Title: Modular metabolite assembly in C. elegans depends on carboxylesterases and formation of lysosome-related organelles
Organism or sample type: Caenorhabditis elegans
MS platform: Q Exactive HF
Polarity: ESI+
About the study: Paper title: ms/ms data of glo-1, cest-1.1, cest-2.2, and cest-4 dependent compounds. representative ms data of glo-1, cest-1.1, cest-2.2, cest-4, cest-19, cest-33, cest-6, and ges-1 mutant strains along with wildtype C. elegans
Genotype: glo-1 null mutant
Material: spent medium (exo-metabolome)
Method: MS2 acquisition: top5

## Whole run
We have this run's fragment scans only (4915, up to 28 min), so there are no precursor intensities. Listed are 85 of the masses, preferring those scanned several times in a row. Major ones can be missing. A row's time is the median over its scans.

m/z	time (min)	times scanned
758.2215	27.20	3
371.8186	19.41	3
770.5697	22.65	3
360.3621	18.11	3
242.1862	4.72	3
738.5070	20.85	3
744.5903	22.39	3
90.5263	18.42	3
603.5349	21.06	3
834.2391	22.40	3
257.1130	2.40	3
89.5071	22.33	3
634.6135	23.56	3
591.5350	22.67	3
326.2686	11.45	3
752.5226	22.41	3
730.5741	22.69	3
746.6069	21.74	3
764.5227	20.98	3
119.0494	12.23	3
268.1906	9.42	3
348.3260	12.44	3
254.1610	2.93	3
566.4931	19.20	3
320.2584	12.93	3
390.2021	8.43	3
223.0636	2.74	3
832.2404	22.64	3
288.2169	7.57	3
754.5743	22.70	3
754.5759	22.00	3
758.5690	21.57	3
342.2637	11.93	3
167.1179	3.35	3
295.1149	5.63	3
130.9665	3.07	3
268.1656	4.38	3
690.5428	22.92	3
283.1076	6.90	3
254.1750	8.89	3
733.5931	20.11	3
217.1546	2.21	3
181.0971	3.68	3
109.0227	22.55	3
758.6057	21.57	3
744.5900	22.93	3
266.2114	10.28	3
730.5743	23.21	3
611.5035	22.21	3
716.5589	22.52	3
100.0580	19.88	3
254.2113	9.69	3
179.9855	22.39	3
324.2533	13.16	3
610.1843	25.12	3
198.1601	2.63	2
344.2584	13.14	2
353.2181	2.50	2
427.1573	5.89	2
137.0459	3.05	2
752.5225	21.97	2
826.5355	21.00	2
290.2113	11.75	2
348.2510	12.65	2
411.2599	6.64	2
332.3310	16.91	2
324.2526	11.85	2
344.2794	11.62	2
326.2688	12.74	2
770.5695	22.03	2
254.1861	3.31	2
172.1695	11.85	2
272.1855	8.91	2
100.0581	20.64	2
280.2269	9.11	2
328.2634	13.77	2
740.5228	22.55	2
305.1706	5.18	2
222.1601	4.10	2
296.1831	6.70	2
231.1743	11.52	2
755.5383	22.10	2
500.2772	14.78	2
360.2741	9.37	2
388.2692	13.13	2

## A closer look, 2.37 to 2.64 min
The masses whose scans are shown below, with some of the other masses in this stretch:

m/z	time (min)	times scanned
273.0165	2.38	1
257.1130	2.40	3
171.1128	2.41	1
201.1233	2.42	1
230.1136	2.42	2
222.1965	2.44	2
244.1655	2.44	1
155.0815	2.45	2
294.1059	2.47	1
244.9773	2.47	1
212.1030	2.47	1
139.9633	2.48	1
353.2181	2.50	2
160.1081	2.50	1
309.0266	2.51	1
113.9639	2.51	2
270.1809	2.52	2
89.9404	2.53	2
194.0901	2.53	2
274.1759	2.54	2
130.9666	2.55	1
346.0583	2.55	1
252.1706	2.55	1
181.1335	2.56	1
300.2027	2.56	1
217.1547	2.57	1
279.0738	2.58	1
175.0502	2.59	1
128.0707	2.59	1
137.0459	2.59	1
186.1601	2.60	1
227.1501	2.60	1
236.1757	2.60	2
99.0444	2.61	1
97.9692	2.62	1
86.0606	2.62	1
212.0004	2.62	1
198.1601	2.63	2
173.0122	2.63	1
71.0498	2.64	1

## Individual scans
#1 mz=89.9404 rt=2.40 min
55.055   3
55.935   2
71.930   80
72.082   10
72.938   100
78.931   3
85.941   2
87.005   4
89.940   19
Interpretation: Likely inorganic or metal-containing ion.

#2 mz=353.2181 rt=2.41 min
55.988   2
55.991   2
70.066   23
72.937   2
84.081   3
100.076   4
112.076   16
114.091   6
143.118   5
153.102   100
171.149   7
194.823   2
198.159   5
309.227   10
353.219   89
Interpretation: Formula candidates: C17H29N4O4+, score 0.68. Top candidate: [M+H]+ of C17H28N4O4. Assuming C17H29N4O4+: fragment formulas: 171.149 C9H19N2O+, 153.102 C8H13N2O+, 143.118 C7H15N2O+, 114.091 C6H12NO+, 112.076 C6H10NO+, 100.076 C5H10NO+, 70.066 C4H8N+.

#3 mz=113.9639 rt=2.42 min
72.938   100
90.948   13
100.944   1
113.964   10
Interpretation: Likely inorganic or metal-containing ion.

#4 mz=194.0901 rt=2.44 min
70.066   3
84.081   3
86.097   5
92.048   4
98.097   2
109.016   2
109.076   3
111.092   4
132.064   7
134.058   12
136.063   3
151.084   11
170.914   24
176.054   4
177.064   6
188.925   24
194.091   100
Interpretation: Best ion formula, uncertain: C7H13N3NaO2+. This scan alone may not settle the call.

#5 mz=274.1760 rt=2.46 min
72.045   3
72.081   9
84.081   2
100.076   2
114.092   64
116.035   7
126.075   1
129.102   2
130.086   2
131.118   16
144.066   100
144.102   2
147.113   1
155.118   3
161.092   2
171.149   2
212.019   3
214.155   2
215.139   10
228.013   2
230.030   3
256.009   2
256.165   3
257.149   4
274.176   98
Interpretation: C12H24N3O4+; most likely C12H23N3O4 as [M+H]+. No structure assigned. Class: Carboxylic acids and derivatives.
Peaks:
  m/z 72.081 C4H10N+
  m/z 114.092 C6H12NO+
  m/z 116.035 C4H6NO3+
  m/z 131.118 C6H15N2O+
  m/z 144.066 C6H10NO3+
  m/z 215.139 C10H19N2O3+
  m/z 274.176 precursor

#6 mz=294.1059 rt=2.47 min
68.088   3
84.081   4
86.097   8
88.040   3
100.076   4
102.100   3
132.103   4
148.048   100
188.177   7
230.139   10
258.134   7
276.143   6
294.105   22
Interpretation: Best ion formula, uncertain: C11H17N3NaO5+.
Peaks:
  m/z 86.097 C5H12N+
  m/z 132.103 C6H14NO2+
  m/z 148.048 C5H7N3NaO+
  m/z 294.105 precursor
Possible structures for C11H17N3O5 [M+Na]+ (probability):
  2'-O-Methyl-5-methylcytidine, COC1C(O)C(CO)OC1n1cc(C)c(N)nc1=O 25%
  not listed 75%

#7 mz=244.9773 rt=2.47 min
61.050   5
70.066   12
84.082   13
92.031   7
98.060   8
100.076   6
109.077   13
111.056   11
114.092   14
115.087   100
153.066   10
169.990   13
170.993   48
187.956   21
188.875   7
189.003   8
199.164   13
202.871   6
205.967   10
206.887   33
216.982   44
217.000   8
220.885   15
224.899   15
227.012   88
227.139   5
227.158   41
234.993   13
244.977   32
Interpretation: Neutral losses: CO to 216.982.

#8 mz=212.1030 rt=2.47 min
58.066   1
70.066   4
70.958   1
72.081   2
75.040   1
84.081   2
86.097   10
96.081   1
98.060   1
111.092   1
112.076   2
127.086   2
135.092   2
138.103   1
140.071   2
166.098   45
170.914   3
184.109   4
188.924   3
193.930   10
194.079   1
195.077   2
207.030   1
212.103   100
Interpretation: Ion formula C9H14N3O3+; adduct and structure open.
Peaks:
  m/z 70.066 C4H8N+
  m/z 72.081 C4H10N+
  m/z 84.081 C5H10N+
  m/z 86.097 C5H12N+
  m/z 112.076 C6H10NO+
  m/z 127.086 C6H11N2O+
  m/z 166.098 C8H12N3O+
  m/z 184.109 C8H14N3O2+
  m/z 195.077 C9H11N2O3+
  m/z 212.103 precursor

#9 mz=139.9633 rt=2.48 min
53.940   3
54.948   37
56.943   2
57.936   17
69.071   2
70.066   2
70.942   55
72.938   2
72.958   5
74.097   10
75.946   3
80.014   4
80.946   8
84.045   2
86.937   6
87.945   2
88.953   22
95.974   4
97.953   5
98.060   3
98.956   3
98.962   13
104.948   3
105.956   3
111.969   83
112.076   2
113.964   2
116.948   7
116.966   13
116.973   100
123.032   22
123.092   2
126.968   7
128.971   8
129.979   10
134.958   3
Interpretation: Likely inorganic or metal-containing ion.

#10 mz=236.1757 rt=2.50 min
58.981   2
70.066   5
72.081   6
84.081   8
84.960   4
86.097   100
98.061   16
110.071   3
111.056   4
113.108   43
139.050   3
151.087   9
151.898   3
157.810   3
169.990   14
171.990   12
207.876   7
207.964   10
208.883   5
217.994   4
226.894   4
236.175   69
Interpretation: Ion formula C13H22N3O+; adduct and structure open.
Peaks:
  m/z 70.066 C4H8N+
  m/z 72.081 C4H10N+
  m/z 84.081 C5H10N+
  m/z 86.097 C5H12N+
  m/z 98.061 C5H8NO+
  m/z 113.108 C6H13N2+
  m/z 151.087 C8H11N2O+
  m/z 236.175 precursor

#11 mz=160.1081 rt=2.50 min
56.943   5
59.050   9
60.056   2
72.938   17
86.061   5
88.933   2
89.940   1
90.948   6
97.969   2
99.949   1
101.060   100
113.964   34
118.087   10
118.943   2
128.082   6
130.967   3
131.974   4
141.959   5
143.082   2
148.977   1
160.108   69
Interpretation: C6H14N3O2+; most likely C6H13N3O2 as [M+H]+. No structure assigned. Class: Carboxylic acids and derivatives.
Peaks:
  m/z 59.050 C3H7O+
  m/z 86.061 C4H8NO+
  m/z 101.060 C5H9O2+
  m/z 118.087 C5H12NO2+
  m/z 128.082 C5H10N3O+
  m/z 160.108 precursor
Possible structures for C6H13N3O2 [M+H]+ (probability):
  Guanidinobutyric acid methyl ester, COC(=O)CCCNC(=N)N 36%
  not listed 64%

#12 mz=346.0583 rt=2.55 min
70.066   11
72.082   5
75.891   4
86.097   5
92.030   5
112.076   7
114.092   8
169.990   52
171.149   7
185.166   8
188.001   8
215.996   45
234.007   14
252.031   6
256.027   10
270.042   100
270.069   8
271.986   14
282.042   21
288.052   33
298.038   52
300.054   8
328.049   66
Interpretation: Neutral losses: H2O to 328.049. Fragments with one fitting formula: 114.092 C6H12NO+, 112.076 C6H10NO+, 70.066 C4H8N+.

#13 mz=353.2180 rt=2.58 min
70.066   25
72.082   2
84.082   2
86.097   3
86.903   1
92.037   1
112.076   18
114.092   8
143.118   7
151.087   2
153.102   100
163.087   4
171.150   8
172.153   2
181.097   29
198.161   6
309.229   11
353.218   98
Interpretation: Neutral losses: CO2 to 309.229. Fragments with one fitting formula: 171.150 C9H19N2O+, 114.092 C6H12NO+, 112.076 C6H10NO+, 70.066 C4H8N+.

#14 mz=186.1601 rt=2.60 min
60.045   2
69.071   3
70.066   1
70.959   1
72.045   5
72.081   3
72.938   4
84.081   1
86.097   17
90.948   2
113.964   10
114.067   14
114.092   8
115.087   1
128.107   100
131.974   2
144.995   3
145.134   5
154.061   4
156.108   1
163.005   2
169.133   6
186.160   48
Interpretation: C9H20N3O+; most likely C9H19N3O as [M+H]+. No structure assigned. Class: Carboxylic acids and derivatives.
Peaks:
  m/z 72.045 C3H6NO+
  m/z 86.097 C5H12N+
  m/z 114.067 C4H8N3O+
  m/z 114.092 C6H12NO+
  m/z 128.107 C7H14NO+
  m/z 145.134 C7H17N2O+
  m/z 169.133 C9H17N2O+
  m/z 186.160 precursor

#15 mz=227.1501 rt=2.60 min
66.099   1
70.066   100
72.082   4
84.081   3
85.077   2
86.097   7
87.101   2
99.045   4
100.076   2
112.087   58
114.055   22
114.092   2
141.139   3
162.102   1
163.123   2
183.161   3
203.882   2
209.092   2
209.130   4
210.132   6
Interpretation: C10H19N4O2+; most likely C10H18N4O2 as [M+H]+. No structure assigned.
Peaks:
  m/z 70.066 C4H8N+
  m/z 86.097 C5H12N+
  m/z 112.087 C5H10N3+
  m/z 114.055 C5H8NO2+

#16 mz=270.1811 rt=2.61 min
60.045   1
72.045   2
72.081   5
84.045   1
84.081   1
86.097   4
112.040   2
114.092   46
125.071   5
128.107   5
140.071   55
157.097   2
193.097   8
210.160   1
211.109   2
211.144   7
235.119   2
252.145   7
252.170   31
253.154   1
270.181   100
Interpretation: Best ion formula, uncertain: C13H24N3O3+. Another ion of the same compound would help confirm this.
Peaks:
  m/z 72.045 C3H6NO+
  m/z 72.081 C4H10N+
  m/z 86.097 C5H12N+
  m/z 114.092 C6H12NO+
  m/z 125.071 C6H9N2O+
  m/z 128.107 C7H14NO+
  m/z 140.071 C7H10NO2+
  m/z 193.097 C10H13N2O2+
  m/z 211.144 C11H19N2O2+
  m/z 270.181 precursor

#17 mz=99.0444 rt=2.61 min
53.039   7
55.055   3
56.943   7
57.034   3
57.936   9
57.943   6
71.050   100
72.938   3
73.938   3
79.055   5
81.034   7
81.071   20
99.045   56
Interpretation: Ion formula C5H7O2+; adduct and structure open.
Peaks:
  m/z 53.039 C4H5+
  m/z 71.050 C4H7O+
  m/z 81.034 C5H5O+
  m/z 99.045 precursor

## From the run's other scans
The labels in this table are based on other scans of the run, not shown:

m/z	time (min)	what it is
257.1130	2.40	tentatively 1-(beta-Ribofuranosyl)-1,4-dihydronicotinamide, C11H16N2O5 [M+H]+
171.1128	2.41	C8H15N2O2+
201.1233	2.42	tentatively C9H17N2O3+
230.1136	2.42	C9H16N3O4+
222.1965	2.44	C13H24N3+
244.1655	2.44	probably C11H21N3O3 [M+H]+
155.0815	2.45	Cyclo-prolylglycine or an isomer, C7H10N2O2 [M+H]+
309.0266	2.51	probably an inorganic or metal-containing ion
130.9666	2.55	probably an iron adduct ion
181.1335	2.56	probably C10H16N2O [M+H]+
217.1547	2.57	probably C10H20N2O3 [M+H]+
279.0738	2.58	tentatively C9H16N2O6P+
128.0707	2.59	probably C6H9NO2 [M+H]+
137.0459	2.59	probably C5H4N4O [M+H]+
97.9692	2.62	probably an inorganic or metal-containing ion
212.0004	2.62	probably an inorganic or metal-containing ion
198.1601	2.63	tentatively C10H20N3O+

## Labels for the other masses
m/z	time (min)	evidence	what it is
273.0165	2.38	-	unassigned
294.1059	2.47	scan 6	tentatively C11H17N3NaO5+
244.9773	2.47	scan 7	unassigned
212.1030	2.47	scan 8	C9H14N3O3+
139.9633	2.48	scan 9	probably an inorganic or metal-containing ion
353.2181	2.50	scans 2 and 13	unassigned
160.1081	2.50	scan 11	probably C6H13N3O2 [M+H]+
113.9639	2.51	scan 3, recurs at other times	probably an inorganic or metal-containing ion (perhaps background, or a peak's tail)
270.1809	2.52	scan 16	tentatively C13H24N3O3+
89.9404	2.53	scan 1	probably an inorganic or metal-containing ion
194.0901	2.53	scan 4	tentatively C7H13N3NaO2+
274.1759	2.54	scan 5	probably C12H23N3O4 [M+H]+
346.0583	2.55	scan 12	unassigned
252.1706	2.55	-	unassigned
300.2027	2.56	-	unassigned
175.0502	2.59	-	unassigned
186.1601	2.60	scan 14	probably C9H19N3O [M+H]+
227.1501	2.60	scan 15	probably C10H18N4O2 [M+H]+
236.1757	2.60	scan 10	C13H22N3O+
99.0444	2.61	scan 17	C5H7O2+
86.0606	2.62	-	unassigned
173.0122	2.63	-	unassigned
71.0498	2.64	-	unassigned